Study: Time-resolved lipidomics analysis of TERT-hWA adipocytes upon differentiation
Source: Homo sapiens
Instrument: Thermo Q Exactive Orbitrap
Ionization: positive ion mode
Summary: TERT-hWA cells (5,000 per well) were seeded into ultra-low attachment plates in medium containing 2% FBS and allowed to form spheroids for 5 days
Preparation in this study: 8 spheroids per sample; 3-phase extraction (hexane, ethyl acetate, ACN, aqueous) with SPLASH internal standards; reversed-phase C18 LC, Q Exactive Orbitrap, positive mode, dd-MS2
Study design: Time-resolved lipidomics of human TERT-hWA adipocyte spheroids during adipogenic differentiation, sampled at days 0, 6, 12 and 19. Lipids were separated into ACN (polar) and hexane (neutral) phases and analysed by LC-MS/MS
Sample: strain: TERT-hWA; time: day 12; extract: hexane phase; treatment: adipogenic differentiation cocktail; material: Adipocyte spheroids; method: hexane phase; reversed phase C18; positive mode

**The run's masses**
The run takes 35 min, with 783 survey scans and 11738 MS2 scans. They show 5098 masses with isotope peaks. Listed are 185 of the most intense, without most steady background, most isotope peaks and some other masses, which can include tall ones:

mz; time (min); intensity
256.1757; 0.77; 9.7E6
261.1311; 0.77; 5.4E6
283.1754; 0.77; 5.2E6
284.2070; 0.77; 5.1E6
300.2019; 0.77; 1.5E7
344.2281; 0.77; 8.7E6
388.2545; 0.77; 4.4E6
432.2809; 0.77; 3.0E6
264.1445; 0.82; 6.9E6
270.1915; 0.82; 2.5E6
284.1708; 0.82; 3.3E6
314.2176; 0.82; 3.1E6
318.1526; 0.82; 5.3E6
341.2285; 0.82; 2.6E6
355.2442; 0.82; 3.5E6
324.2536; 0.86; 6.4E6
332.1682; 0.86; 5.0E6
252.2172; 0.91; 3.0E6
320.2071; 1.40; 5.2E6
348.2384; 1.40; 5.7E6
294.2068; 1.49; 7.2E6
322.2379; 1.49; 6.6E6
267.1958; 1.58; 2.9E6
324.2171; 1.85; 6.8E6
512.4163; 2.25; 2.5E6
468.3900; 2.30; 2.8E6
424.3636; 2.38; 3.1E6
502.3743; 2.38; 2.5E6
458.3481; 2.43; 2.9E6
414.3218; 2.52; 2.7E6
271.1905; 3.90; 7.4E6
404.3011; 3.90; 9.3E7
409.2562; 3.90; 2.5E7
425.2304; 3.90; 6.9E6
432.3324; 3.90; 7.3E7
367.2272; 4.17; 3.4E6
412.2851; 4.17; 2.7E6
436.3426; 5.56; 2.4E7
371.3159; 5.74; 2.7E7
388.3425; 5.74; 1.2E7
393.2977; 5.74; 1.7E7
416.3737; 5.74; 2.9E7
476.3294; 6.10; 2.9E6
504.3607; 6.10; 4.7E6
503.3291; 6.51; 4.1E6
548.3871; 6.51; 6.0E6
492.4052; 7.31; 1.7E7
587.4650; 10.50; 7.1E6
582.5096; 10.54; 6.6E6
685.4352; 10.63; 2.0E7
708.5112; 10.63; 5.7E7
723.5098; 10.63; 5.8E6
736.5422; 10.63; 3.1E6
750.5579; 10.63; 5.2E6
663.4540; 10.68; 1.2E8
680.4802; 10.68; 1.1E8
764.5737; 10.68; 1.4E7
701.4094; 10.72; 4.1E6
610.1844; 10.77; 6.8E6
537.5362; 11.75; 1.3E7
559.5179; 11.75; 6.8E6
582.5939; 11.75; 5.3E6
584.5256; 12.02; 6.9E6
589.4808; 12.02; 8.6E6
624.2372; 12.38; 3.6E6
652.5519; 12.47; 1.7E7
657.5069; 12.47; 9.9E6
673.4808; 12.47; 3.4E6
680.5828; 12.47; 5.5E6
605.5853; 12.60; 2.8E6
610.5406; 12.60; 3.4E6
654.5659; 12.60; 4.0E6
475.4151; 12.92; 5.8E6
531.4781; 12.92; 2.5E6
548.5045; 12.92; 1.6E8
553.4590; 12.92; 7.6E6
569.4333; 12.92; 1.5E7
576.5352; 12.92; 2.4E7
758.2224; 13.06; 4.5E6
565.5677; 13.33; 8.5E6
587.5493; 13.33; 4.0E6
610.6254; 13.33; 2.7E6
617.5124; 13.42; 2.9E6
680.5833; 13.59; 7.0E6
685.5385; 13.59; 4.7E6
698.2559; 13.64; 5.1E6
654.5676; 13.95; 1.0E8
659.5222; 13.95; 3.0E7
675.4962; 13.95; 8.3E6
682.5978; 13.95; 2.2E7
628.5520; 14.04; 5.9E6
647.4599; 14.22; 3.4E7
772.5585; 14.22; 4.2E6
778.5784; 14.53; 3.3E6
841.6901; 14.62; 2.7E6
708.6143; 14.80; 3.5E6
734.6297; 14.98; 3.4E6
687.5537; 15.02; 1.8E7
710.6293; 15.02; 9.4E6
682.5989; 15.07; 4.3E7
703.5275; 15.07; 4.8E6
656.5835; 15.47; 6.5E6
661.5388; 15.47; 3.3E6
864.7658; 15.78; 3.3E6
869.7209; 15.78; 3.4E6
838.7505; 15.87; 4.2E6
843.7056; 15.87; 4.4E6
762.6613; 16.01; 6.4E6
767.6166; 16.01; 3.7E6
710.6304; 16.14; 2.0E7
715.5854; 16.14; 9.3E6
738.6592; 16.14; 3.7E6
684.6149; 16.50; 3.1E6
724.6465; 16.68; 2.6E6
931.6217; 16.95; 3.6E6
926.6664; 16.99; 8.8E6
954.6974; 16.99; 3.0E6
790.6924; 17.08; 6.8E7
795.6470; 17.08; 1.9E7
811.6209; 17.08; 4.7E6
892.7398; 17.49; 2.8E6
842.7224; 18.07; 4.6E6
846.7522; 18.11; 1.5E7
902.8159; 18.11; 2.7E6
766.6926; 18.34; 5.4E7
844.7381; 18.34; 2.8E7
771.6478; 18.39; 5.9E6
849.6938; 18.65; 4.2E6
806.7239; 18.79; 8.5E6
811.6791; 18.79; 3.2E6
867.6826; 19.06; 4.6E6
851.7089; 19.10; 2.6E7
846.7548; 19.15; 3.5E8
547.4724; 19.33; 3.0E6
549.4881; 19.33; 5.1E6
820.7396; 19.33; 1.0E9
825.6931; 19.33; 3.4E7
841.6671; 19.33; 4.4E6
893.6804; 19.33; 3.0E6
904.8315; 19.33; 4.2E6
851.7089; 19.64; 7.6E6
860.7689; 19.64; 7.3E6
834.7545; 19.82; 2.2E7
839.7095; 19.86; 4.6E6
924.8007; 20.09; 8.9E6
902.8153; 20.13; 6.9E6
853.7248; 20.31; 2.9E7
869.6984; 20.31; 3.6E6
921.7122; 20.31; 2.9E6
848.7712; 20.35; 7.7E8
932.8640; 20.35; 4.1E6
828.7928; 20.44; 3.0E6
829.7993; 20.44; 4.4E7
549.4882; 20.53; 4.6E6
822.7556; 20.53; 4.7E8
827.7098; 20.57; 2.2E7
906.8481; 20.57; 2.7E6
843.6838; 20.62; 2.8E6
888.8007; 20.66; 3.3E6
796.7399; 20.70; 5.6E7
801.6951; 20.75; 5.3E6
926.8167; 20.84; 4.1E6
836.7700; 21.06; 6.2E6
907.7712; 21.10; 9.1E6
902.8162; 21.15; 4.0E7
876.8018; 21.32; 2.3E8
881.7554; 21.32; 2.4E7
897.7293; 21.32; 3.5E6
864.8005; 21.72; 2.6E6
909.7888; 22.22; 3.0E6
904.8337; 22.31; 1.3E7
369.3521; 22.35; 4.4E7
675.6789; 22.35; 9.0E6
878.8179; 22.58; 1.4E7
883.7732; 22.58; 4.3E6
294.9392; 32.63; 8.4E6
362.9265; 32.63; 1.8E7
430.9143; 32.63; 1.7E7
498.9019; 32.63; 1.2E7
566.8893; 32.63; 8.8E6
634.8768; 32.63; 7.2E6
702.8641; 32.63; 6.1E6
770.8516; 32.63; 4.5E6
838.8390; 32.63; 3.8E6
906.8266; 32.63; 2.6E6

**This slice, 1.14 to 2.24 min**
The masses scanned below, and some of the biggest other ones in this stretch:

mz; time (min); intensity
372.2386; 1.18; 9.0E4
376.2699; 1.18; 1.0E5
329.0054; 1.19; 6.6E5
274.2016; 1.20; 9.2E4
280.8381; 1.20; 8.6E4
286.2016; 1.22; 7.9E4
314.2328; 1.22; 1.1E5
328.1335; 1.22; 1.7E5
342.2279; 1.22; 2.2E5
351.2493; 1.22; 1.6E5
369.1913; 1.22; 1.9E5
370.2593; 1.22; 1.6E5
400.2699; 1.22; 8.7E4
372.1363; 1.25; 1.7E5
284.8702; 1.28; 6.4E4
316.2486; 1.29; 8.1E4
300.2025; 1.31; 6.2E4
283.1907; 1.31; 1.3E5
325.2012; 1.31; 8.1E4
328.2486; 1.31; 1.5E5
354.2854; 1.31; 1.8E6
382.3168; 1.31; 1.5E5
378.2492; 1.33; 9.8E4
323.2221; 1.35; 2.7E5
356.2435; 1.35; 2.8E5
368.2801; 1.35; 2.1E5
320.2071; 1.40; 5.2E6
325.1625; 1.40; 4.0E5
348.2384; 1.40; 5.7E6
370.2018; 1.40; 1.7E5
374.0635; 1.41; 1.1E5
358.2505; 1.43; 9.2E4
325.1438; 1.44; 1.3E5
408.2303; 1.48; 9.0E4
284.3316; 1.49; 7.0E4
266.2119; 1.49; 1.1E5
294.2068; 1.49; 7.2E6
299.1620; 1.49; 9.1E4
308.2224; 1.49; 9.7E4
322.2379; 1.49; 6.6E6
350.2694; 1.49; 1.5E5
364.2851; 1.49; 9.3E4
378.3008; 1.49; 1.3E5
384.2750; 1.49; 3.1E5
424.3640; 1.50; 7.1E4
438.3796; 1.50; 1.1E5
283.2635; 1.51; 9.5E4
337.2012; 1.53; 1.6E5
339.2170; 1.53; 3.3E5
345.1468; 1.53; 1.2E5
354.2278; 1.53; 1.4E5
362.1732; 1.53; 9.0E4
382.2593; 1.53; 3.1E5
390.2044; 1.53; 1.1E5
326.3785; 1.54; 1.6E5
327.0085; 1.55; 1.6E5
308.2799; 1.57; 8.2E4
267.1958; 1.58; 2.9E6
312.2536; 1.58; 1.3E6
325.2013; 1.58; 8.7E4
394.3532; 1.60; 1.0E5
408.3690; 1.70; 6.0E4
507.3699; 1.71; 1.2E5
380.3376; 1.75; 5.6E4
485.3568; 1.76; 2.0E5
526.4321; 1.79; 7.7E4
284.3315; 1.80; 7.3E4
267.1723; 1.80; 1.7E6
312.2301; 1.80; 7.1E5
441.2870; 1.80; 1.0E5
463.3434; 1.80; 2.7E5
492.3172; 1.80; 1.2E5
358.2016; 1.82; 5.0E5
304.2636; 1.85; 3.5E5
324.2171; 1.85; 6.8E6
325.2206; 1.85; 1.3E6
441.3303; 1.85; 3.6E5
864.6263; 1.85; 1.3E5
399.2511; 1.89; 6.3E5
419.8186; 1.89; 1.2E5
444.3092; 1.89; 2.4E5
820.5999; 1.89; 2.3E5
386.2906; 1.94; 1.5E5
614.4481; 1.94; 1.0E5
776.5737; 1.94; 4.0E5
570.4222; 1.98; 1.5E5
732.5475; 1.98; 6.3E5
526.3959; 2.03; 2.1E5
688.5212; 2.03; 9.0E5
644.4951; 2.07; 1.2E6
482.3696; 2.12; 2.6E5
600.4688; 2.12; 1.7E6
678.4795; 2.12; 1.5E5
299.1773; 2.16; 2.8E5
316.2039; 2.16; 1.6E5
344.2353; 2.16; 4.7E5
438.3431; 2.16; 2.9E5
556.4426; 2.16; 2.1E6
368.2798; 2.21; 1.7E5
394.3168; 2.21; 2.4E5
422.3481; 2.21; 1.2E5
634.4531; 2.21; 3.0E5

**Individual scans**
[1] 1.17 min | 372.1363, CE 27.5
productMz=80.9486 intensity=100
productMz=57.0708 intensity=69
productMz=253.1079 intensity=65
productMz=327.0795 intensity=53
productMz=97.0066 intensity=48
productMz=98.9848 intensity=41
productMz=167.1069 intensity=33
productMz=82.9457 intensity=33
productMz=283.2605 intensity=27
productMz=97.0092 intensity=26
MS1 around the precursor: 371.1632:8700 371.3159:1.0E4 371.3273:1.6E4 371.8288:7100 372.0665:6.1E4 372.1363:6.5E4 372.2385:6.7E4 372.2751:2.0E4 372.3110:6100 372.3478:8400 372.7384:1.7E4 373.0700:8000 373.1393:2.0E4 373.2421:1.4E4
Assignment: Losses from the precursor: C2H7N to 327.0795. Small ions: 57.0708 C4H9+. The spectrum may be mixed.

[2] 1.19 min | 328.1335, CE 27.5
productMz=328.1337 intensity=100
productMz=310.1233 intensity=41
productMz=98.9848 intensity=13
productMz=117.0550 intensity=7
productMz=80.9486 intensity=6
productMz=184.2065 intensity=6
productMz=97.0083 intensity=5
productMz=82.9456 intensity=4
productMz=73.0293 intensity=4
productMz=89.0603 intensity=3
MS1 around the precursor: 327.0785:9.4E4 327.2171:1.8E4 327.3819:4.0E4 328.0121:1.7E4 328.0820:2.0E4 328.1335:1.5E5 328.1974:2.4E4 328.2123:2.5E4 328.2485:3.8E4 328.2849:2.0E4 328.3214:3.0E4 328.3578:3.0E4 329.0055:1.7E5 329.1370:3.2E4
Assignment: Losses from the precursor: H2O to 310.1233. Small ions: 117.0550 C5H9O3+, 89.0603 C4H9O2+, 73.0293 C3H5O2+. The spectrum may be mixed.

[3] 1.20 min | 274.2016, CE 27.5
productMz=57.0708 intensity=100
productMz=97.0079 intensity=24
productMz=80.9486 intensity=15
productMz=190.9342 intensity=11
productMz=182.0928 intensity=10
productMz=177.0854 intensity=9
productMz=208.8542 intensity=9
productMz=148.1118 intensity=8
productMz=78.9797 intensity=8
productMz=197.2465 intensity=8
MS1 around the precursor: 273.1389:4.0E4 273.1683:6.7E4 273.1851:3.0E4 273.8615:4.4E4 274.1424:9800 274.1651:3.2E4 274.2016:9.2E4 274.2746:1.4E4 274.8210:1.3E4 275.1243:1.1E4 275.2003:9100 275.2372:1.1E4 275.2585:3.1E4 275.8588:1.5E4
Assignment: Ion formula probably C14H28NO4+. Another ion of the same compound would help confirm this. (p = 0.80) The spectrum may be mixed.
Annotated peaks: 57.0708: C4H9+ | 148.1118: C10H14N+

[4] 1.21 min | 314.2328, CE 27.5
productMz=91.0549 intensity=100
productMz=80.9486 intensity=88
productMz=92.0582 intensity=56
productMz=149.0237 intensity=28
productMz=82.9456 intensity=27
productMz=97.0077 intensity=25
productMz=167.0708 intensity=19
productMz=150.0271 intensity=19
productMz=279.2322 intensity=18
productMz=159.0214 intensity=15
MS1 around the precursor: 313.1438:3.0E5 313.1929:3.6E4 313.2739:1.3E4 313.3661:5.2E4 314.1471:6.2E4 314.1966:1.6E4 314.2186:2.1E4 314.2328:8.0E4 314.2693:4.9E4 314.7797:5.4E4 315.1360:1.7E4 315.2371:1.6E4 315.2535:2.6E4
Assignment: Ion formula probably C17H32NO4+. The spectrum may be mixed.

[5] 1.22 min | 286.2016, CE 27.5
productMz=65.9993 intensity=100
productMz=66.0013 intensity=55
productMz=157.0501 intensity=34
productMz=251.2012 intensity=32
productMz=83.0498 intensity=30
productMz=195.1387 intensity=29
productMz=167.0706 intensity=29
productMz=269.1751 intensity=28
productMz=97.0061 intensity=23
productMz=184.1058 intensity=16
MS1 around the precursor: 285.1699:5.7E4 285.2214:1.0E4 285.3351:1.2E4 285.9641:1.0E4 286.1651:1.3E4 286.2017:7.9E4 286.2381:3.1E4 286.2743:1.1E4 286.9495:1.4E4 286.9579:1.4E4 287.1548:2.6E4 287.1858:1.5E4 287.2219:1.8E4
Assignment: Ion formula C15H28NO4+; adduct and structure open. This scan alone may not settle the call. Much of the strong signal is not assigned to this ion. The spectrum may be mixed.

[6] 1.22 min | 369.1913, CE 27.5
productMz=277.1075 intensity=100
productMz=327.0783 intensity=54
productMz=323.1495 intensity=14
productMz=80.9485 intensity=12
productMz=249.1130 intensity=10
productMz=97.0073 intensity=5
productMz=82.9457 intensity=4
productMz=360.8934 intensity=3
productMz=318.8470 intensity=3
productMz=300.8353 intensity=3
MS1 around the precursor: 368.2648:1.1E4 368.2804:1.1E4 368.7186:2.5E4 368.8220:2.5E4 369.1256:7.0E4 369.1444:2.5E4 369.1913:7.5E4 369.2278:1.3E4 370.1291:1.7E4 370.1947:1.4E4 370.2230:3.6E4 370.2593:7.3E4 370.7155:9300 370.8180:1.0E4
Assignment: Likely formula C19H28O7 ([M+H]+, ion C19H29O7+). Much of the strong signal is not assigned to this ion. The spectrum may be mixed.

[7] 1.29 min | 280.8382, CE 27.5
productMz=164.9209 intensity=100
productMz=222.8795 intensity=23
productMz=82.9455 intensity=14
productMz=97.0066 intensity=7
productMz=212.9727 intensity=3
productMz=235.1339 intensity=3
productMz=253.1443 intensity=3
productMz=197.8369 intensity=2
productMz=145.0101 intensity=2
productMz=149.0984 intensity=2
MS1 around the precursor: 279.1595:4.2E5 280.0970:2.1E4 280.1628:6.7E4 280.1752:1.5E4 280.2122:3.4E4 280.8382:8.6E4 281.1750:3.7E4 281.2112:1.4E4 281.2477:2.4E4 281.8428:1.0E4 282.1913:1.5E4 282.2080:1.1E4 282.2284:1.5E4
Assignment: Likely inorganic or metal-containing ion. (p = 0.80) The spectrum may be mixed.

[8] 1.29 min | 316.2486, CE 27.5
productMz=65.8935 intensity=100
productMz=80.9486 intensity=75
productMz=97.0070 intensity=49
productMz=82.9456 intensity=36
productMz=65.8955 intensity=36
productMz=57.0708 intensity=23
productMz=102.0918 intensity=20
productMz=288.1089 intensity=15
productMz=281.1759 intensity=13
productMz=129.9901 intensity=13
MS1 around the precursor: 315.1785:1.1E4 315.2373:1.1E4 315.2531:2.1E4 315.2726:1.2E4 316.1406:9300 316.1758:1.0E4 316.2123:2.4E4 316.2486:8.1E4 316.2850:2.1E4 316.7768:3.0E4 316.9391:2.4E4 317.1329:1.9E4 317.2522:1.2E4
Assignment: Ion formula probably C17H34NO4+. Much of the strong signal is not assigned to this ion. The spectrum may be mixed.

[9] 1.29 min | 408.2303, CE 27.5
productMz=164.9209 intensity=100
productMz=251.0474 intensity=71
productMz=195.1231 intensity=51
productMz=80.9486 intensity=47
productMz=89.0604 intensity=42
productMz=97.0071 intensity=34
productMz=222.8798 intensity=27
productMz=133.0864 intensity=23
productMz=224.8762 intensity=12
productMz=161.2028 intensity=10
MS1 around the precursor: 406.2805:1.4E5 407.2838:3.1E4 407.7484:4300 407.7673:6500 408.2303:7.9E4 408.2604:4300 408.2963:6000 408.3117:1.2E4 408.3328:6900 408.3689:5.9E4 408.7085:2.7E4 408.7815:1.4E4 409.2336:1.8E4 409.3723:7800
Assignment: Small ions: 133.0864 C6H13O3+, 89.0604 C4H9O2+. The spectrum may be mixed.

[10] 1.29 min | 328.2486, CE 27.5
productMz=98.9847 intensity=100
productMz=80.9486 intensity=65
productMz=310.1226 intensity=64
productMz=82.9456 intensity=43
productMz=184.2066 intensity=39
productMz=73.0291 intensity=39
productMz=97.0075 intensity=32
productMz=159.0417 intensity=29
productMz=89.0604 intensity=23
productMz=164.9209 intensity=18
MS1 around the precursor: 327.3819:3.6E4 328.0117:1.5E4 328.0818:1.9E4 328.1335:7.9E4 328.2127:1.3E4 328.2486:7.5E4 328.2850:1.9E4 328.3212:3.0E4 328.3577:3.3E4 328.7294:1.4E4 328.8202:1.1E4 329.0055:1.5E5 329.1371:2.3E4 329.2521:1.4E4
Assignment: Ion formula probably C18H34NO4+. This scan alone may not settle the call. The spectrum may be mixed.

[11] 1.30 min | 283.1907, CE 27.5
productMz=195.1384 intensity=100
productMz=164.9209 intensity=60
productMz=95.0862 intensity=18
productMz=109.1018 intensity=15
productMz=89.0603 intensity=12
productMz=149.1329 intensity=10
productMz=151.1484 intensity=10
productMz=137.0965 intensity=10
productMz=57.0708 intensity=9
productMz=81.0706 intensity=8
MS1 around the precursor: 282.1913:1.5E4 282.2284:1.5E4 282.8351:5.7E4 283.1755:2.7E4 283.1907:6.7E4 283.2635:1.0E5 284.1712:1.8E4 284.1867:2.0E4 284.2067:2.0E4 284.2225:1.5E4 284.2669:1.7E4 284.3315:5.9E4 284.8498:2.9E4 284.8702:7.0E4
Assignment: Likely formula C16H26O4 ([M+H]+, ion C16H27O4+). (p = 0.76) The spectrum may be mixed.
Annotated peaks: 57.0708: C4H9+ | 81.0706: C6H9+ | 95.0862: C7H11+ (loss of C9H16O4) | 109.1018: C8H13+ (loss of C8H14O4) | 137.0965: C9H13O+ (loss of C7H14O3) | 149.1329: C11H17+ (loss of C5H10O4) | 151.1484: C11H19+ (loss of C5H8O4) | 195.1384: C12H19O2+ (loss of C4H8O2)

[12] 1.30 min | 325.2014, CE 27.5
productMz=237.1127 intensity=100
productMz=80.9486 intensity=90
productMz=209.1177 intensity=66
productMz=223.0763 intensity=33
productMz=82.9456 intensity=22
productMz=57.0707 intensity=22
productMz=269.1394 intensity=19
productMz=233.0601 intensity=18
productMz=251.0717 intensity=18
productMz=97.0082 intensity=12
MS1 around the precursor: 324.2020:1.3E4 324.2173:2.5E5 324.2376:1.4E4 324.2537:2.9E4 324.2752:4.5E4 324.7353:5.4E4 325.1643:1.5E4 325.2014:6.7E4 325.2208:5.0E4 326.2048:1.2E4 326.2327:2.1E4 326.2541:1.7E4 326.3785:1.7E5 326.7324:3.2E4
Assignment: Ion formula C18H29O5+; adduct and structure open. Another ion of the same compound would help confirm this. Much of the strong signal is not assigned to this ion. The spectrum may be mixed.

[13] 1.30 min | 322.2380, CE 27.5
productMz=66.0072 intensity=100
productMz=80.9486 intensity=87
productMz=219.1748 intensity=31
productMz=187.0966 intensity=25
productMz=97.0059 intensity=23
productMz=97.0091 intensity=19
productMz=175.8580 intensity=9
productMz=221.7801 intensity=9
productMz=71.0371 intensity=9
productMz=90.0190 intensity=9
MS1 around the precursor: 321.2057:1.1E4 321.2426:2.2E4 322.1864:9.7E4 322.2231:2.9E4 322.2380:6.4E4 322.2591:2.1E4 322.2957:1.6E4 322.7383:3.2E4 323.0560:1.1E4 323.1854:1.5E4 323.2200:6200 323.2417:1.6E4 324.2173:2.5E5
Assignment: Ion formula probably C19H32NO3+. This scan alone may not settle the call. Much of the strong signal is not assigned to this ion. The spectrum may be mixed.

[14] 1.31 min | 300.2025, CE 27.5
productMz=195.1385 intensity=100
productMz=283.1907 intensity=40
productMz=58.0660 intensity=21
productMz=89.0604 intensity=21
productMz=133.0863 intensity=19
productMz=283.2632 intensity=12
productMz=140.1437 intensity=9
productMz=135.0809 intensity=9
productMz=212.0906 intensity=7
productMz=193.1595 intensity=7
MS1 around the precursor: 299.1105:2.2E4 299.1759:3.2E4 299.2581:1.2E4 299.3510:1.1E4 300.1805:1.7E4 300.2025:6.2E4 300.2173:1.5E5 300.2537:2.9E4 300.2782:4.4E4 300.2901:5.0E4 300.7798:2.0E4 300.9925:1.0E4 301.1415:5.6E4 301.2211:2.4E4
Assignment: Ion formula probably C12H30NO7+. Much of the strong signal is not assigned to this ion. The spectrum may be mixed.

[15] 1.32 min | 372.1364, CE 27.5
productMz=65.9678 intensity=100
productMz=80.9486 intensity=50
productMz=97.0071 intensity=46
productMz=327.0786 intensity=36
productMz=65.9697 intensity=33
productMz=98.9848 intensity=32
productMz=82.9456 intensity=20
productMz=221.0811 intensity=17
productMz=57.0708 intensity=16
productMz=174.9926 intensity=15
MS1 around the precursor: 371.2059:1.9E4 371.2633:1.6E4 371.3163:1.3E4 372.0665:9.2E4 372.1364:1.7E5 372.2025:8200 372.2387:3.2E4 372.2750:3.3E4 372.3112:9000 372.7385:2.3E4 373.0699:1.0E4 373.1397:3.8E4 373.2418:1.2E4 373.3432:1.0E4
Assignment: Losses from the precursor: C2H7N to 327.0786. Small ions: 57.0708 C4H9+. The spectrum may be mixed.

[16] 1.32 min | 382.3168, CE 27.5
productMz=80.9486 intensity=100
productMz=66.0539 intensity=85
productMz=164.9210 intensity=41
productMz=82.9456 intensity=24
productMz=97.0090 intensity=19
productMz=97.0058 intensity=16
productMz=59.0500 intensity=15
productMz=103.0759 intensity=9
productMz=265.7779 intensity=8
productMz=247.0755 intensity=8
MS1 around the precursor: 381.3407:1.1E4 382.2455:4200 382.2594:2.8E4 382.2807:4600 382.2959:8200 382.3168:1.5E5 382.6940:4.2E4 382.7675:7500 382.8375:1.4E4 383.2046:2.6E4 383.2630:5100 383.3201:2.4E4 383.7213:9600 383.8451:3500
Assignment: Small ions: 103.0759 C5H11O2+, 59.0500 C3H7O+.

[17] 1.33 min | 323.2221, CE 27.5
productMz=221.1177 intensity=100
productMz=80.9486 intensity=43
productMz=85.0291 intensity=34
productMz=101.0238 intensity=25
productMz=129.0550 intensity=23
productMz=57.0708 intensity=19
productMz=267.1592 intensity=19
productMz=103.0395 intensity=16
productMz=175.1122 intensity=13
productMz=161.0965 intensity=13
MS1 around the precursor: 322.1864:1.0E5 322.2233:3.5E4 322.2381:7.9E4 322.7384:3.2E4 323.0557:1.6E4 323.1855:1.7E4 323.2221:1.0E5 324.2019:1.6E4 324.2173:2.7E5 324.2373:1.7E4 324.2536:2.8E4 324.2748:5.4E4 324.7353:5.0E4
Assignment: Likely formula C19H30O4 ([M+H]+, ion C19H31O4+). (p = 0.75).
Annotated peaks: 57.0708: C4H9+ | 85.0291: C4H5O2+ | 101.0238: C4H5O3+ | 103.0395: C4H7O3+ | 129.0550: C6H9O3+ (loss of C13H22O) | 161.0965: C11H13O+ (loss of C8H18O3) | 175.1122: C12H15O+ (loss of C7H16O3) | 221.1177: C13H17O3+ (loss of C6H14O) | 267.1592: C15H23O4+ (loss of C4H8)

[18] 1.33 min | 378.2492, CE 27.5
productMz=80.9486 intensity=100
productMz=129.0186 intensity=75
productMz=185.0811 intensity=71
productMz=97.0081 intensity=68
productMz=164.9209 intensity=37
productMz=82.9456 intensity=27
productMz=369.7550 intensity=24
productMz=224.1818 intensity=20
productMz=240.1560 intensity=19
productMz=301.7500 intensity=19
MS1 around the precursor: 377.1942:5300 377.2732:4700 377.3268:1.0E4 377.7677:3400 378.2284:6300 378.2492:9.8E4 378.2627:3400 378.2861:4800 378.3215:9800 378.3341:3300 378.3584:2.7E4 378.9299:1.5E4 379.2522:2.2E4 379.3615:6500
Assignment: Ion formula C18H36NO7+; adduct and structure open. Much of the strong signal is not assigned to this ion.

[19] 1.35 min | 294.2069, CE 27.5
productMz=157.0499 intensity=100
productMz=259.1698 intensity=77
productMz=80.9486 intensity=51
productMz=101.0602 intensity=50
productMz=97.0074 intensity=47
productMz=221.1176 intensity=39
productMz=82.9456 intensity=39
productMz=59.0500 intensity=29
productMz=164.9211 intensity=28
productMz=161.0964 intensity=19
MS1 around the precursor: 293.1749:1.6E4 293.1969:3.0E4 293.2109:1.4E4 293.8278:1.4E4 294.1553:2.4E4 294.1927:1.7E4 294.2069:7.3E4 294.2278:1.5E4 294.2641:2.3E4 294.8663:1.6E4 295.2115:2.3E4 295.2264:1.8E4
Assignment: Likely formula C17H24O3 ([M+NH4]+, ion C17H28NO3+). Much of the strong signal is not assigned to this ion. The spectrum may be mixed.

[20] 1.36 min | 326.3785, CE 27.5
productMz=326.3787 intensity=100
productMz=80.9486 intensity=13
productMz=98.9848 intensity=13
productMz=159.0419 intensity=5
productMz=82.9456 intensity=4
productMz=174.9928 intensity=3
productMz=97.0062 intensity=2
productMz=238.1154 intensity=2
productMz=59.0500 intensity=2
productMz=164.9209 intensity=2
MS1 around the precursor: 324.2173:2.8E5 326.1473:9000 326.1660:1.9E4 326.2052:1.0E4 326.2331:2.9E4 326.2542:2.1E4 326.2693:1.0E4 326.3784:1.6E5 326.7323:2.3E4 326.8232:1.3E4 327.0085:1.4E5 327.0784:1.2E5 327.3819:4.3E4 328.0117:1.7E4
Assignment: Small ions: 59.0500 C3H7O+. The spectrum may be mixed.

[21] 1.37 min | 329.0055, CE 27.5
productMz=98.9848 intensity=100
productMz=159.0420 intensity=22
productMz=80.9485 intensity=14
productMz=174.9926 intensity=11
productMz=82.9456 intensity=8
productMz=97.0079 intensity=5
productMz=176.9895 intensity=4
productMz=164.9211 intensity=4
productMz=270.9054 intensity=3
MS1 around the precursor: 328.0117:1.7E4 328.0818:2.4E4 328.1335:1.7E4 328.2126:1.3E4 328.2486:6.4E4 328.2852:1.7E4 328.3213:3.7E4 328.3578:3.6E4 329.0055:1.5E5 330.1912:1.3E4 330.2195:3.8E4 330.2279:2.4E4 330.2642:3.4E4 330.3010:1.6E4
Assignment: Ion formula probably C9H19Cl3O4P+. What was isolated is the M+2 isotope of that ion.

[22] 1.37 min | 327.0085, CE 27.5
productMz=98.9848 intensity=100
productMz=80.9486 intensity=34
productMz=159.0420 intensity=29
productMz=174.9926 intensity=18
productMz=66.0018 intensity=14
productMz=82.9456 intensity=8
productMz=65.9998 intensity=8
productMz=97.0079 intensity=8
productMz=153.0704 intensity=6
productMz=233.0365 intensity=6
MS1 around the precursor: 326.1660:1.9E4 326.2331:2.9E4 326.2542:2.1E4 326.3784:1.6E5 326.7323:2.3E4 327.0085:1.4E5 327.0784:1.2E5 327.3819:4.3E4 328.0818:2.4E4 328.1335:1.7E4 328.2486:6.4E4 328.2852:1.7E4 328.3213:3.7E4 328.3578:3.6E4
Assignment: Ion formula probably C9H19Cl3O4P+. The spectrum may be mixed.

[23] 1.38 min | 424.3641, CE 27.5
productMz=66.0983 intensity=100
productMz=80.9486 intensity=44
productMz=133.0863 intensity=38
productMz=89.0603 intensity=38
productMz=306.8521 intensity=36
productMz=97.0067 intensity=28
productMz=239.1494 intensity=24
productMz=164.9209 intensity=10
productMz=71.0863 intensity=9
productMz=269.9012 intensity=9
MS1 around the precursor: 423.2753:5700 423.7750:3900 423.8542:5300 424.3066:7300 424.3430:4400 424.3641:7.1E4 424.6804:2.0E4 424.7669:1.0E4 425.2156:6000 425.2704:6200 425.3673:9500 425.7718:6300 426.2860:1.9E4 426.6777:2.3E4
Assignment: Ion formula C22H50NO6+; adduct and structure open. Much of the strong signal is not assigned to this ion.

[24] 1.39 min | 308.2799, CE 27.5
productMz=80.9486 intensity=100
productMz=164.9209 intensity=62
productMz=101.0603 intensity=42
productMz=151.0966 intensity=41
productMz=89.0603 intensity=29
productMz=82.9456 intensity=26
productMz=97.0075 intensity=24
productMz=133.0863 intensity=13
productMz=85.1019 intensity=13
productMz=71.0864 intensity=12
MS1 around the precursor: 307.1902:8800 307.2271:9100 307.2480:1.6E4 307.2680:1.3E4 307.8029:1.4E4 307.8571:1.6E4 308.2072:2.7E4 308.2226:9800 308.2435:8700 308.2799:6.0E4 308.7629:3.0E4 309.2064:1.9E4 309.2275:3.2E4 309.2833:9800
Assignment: Likely formula C16H34O4 ([M+NH4]+, ion C16H38NO4+). Much of the strong signal is not assigned to this ion. The spectrum may be mixed.

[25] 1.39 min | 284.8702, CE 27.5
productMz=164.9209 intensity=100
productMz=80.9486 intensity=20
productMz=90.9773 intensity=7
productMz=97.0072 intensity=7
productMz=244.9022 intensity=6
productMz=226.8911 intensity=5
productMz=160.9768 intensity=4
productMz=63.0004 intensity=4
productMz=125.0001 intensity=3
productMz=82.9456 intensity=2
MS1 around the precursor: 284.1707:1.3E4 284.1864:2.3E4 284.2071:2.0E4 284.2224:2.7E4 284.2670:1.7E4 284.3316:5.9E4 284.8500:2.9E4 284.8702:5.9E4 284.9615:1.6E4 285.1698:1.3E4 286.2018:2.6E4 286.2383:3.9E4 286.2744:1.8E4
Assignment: Likely inorganic or metal-containing ion. (p = 0.80) The spectrum may be mixed.

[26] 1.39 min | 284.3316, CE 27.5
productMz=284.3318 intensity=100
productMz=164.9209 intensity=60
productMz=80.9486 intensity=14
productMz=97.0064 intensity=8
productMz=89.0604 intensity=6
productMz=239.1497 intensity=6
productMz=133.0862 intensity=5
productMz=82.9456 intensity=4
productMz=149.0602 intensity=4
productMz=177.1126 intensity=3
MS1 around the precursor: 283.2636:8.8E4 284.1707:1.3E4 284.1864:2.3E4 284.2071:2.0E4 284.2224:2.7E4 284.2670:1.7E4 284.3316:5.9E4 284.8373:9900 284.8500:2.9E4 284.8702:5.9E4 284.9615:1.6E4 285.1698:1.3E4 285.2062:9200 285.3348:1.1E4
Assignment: Ion formula probably C19H42N+. This spectrum alone may not be enough to confirm it. The spectrum may be mixed.

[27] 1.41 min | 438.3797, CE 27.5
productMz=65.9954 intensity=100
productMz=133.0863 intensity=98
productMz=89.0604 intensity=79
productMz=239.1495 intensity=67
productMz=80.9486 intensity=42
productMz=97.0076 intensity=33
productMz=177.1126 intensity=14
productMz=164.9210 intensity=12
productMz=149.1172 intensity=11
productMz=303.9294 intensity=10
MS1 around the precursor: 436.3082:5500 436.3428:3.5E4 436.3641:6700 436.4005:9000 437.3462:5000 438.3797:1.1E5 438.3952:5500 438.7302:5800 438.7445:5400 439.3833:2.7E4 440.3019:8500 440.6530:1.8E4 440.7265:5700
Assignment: Likely formula C23H48O6 ([M+NH4]+, ion C23H52NO6+). (p = 0.88). Class: Organooxygen compounds. This scan alone may not settle the call.
Ranked candidates for C23H48O6 [M+NH4]+: 2-[2-[2-[2-(2-tridecoxyethoxy)ethoxy]ethoxy]ethoxy]ethanol, CCCCCCCCCCCCCOCCOCCOCCOCCOCCO, p=0.25 | CCCCCCCCCCCC(C)OCCOCCOCCOCCOCCO (in silico), p=0.04 | not listed, p=0.71
Annotated peaks: 149.1172: C7H17O3+ | 239.1495: C10H23O6+ (loss of C13H29N)

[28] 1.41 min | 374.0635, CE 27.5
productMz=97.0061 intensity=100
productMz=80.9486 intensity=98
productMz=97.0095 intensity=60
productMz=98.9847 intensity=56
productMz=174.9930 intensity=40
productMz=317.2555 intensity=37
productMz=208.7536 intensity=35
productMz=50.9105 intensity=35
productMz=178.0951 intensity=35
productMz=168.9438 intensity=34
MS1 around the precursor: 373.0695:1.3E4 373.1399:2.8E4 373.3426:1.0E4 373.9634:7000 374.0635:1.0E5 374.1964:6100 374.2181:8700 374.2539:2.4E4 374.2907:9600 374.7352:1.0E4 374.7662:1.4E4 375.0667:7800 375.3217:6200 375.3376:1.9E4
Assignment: Likely inorganic or metal-containing ion. This scan alone may not settle the call. (p = 0.78)

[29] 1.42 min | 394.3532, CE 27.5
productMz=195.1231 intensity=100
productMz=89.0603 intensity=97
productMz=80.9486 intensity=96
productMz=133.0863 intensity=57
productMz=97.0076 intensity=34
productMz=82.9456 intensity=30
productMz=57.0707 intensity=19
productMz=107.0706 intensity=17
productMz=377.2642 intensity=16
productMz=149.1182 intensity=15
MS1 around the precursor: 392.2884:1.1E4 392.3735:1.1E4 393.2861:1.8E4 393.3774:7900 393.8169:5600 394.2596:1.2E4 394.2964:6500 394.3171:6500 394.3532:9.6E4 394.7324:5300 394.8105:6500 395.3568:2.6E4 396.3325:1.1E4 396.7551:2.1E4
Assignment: Likely formula C21H44O5 ([M+NH4]+, ion C21H48NO5+). (p = 0.89).
Ranked candidates for C21H44O5 [M+NH4]+: 2-[2-[2-(2-tridecoxyethoxy)ethoxy]ethoxy]ethanol, CCCCCCCCCCCCCOCCOCCOCCOCCO, p=0.23 | CCCCCCCCCCCC(C)OCCOCCOCCOCCO (in silico), p=0.04 | not listed, p=0.73
Annotated peaks: 57.0707: C4H9+ | 107.0706: C4H11O3+ | 149.1182: C7H17O3+ | 195.1231: C8H19O5+ (loss of C13H29N)

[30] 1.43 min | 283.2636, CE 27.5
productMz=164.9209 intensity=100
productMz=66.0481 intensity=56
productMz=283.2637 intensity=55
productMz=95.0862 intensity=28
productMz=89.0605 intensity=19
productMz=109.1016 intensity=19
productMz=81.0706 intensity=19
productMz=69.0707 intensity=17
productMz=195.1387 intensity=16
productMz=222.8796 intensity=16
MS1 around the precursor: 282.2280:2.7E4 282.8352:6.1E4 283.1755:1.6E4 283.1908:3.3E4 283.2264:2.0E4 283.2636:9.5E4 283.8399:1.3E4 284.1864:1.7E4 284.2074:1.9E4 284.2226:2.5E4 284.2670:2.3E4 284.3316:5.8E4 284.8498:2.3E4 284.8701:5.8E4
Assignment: Ion formula C18H35O2+; adduct and structure open. This scan alone may not settle the call. Much of the strong signal is not assigned to this ion. The spectrum may be mixed.

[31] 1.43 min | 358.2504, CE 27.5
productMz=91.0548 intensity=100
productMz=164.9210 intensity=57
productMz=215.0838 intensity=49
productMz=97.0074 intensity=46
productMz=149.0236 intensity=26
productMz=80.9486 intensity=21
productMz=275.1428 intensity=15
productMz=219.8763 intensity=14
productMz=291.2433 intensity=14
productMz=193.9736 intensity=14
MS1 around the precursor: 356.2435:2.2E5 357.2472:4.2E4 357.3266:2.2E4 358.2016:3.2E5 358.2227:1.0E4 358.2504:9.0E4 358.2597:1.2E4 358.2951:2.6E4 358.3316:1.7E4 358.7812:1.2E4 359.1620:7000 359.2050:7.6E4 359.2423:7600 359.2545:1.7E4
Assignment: Ion formula probably C19H34NO5+. What was isolated is the M+2 isotope of that ion. The spectrum may be mixed.

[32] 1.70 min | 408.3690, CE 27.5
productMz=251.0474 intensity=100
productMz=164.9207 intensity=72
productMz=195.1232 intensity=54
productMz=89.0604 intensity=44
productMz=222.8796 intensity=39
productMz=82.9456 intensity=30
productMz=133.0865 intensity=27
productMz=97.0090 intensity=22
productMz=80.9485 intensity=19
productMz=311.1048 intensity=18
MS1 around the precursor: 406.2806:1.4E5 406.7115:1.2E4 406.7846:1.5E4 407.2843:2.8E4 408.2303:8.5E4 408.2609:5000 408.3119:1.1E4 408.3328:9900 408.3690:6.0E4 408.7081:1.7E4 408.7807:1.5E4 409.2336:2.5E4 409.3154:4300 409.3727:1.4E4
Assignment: Ion formula probably C22H50NO5+. This spectrum alone may not be enough to confirm it. Much of the strong signal is not assigned to this ion. The spectrum may be mixed.

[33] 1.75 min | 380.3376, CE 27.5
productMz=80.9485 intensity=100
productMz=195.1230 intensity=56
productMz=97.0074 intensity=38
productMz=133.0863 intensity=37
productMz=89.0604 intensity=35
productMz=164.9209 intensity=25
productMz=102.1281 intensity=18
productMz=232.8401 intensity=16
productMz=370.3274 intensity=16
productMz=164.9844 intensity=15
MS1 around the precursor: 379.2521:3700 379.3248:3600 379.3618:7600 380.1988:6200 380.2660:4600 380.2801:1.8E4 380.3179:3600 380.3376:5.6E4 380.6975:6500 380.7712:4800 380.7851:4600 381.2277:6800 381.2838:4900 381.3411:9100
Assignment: Ion formula C20H46NO5+; adduct and structure open. Much of the strong signal is not assigned to this ion.

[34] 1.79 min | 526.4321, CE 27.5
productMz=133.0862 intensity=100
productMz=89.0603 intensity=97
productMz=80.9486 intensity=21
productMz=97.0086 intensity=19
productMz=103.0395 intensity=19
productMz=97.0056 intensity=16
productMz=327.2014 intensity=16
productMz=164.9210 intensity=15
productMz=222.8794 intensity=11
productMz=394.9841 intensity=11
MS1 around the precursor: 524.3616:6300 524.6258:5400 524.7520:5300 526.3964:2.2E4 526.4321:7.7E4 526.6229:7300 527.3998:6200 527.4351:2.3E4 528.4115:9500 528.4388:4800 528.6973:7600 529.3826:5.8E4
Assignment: Likely formula C27H56O8 ([M+NH4]+, ion C27H60NO8+). (p = 0.81).
Ranked candidates for C27H56O8 [M+NH4]+: CCCCCCCCCCCCCOCCOCCOCCOCCOCCOCCOCCO, p=0.44 | CC(C)CCCCCCCCCCOCCOCCOCCOCCOCCOCCOCCO, p=0.08 | not listed, p=0.48
Annotated peaks: 103.0395: C4H7O3+

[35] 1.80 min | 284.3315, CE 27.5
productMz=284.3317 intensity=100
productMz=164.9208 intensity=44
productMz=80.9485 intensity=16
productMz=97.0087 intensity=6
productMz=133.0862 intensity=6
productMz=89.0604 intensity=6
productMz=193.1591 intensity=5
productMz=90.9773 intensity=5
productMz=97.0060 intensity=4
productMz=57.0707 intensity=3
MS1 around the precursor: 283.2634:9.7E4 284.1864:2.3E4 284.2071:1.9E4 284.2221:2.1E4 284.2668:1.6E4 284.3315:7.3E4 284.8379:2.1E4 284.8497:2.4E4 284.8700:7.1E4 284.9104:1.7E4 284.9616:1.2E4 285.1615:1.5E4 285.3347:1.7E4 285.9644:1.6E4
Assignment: Small ions: 57.0707 C4H9+. The spectrum may be mixed.

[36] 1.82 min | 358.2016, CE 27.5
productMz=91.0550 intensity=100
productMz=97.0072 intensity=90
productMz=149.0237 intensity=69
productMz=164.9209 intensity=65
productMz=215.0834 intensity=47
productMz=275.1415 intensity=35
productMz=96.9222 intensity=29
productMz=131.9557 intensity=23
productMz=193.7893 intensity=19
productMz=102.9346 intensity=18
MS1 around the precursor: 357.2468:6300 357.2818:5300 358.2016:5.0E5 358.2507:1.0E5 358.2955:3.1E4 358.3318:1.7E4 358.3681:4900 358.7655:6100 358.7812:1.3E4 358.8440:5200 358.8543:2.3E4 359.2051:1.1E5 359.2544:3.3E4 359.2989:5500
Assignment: Ion formula C21H28NO4+; adduct and structure open. This scan alone may not settle the call. Much of the strong signal is not assigned to this ion.

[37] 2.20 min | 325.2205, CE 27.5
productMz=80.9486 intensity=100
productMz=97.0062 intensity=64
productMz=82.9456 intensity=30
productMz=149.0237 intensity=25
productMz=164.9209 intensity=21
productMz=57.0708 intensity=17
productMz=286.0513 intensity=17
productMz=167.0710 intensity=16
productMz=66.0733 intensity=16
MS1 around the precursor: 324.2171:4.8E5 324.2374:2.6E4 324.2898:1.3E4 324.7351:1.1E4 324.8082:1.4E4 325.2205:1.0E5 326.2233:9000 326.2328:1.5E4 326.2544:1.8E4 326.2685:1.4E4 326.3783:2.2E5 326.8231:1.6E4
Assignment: Ion formula C18H30NO4+; adduct and structure open. What was isolated is the M+1 isotope of that ion.

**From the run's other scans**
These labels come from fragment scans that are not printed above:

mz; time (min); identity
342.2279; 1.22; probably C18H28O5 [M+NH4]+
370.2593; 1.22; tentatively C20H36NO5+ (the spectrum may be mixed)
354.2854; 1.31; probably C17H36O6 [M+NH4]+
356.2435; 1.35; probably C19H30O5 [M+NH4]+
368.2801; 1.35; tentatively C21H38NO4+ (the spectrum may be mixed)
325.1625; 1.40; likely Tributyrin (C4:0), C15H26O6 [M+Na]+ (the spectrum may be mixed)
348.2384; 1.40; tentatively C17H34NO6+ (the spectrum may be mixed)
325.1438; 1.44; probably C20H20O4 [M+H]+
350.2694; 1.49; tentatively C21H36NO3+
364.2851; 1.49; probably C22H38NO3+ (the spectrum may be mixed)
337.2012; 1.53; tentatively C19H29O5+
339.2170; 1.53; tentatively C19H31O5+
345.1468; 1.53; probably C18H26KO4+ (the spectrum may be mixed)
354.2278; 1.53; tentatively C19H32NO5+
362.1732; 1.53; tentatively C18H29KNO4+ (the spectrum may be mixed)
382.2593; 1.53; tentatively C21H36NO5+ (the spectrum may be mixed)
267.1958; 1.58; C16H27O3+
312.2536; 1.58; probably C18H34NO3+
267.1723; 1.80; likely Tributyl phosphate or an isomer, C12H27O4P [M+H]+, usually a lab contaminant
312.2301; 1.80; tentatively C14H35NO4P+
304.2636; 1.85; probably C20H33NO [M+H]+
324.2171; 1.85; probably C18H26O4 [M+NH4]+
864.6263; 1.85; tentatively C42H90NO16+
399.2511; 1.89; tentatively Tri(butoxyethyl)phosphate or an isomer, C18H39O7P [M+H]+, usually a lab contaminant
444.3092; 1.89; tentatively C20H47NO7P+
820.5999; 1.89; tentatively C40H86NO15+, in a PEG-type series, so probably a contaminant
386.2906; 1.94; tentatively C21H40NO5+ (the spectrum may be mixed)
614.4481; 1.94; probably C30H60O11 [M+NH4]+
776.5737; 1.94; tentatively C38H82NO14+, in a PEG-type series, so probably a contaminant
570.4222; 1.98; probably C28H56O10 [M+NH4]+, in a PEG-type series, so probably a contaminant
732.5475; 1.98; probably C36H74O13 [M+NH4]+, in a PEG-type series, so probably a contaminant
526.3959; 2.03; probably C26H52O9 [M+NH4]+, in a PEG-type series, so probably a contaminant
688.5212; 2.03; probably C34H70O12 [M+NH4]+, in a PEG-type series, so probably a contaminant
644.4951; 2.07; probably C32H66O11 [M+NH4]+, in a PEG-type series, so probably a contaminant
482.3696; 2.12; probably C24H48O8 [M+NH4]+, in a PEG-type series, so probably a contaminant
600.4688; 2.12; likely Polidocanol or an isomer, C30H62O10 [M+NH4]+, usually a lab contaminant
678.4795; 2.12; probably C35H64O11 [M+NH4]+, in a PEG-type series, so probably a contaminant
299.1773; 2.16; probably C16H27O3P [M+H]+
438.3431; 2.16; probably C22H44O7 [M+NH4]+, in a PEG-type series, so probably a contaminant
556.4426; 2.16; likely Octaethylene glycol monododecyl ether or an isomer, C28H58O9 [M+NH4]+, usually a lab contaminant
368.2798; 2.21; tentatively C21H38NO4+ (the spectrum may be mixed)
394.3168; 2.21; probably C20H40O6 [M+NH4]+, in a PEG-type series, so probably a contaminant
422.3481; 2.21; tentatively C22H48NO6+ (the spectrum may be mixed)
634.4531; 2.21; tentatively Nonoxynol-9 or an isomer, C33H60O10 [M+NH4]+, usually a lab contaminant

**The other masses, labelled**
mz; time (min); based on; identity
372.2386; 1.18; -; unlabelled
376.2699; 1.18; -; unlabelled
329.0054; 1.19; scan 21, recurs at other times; perhaps an isotope peak of C9H19Cl3O4P+ (perhaps background, or a peak's tail)
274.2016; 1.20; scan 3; tentatively C14H28NO4+ (the spectrum may be mixed)
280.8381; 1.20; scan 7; probably an inorganic or metal-containing ion
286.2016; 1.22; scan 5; probably C15H28NO4+ (the spectrum may be mixed)
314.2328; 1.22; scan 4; tentatively C17H32NO4+ (the spectrum may be mixed)
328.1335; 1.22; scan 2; unlabelled
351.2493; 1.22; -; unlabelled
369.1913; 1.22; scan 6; probably C19H28O7 [M+H]+ (the spectrum may be mixed)
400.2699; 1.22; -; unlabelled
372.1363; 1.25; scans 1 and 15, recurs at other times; unlabelled (perhaps background, or a peak's tail)
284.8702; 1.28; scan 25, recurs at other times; probably an inorganic or metal-containing ion (perhaps background, or a peak's tail)
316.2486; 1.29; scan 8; tentatively C17H34NO4+ (the spectrum may be mixed)
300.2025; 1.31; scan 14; tentatively C12H30NO7+ (the spectrum may be mixed)
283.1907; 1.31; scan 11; probably C16H26O4 [M+H]+ (the spectrum may be mixed)
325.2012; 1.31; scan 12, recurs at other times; probably C18H29O5+ (the spectrum may be mixed) (perhaps background, or a peak's tail)
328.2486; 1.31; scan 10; tentatively C18H34NO4+ (the spectrum may be mixed)
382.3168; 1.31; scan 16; unlabelled
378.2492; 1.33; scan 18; probably C18H36NO7+ (the spectrum may be mixed)
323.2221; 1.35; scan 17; probably C19H30O4 [M+H]+
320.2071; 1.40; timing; probably [M+NH4]+ of the molecule that gives 325.1625 (likely Tributyrin (C4:0))
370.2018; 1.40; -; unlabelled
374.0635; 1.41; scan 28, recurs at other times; probably an inorganic or metal-containing ion (perhaps background, or a peak's tail)
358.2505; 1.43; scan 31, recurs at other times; perhaps an isotope peak of C19H34NO5+ (perhaps background, or a peak's tail)
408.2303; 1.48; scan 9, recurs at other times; unlabelled (perhaps background, or a peak's tail)
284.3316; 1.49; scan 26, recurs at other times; tentatively C19H42N+ (the spectrum may be mixed) (perhaps background, or a peak's tail)
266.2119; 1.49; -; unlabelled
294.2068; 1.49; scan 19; probably C17H24O3 [M+NH4]+ (the spectrum may be mixed)
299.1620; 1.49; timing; probably [M+Na]+ of the molecule that gives 294.2068 (C17H24O3)
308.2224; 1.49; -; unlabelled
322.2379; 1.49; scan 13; tentatively C19H32NO3+ (the spectrum may be mixed)
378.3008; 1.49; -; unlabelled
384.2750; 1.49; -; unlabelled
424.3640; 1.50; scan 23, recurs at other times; probably C22H50NO6+ (the spectrum may be mixed) (perhaps background, or a peak's tail)
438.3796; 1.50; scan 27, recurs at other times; probably C23H48O6 [M+NH4]+ (perhaps background, or a peak's tail)
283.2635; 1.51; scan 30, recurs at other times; probably C18H35O2+ (the spectrum may be mixed) (perhaps background, or a peak's tail)
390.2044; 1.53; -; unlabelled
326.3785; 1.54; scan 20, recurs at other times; unlabelled (perhaps background, or a peak's tail)
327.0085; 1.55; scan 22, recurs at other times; tentatively C9H19Cl3O4P+ (the spectrum may be mixed) (perhaps background, or a peak's tail)
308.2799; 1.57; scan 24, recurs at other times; probably C16H34O4 [M+NH4]+ (the spectrum may be mixed) (perhaps background, or a peak's tail)
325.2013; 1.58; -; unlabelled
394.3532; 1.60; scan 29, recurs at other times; probably C21H44O5 [M+NH4]+ (perhaps background, or a peak's tail)
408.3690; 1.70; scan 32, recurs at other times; tentatively C22H50NO5+ (the spectrum may be mixed) (perhaps background, or a peak's tail)
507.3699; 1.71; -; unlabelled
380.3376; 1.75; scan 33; probably C20H46NO5+ (the spectrum may be mixed)
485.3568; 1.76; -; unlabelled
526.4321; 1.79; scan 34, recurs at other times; probably C27H56O8 [M+NH4]+ (perhaps background, or a peak's tail)
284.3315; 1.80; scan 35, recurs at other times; unlabelled (perhaps background, or a peak's tail)
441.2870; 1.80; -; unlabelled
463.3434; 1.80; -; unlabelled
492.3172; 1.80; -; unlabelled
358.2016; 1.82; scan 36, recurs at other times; probably C21H28NO4+ (the spectrum may be mixed) (perhaps background, or a peak's tail)
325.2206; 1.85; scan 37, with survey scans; probably an isotope peak of 324.2171
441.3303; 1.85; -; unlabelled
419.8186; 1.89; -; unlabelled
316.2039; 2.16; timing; probably [M+NH4]+ of the molecule that gives 299.1773 (C16H27O3P)
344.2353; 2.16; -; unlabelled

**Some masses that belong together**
- At 1.40 min, 2 masses probably come from one molecule, likely Tributyrin (C4:0) (C15H26O6): 325.1625 [M+Na]+ and 320.2071 [M+NH4]+.
- At 1.49 min, 2 masses probably come from one molecule, C17H24O3: 294.2068 [M+NH4]+ and 299.1620 [M+Na]+.
- At 2.16 min, 2 masses probably come from one molecule, C16H27O3P: 299.1773 [M+H]+ and 316.2039 [M+NH4]+.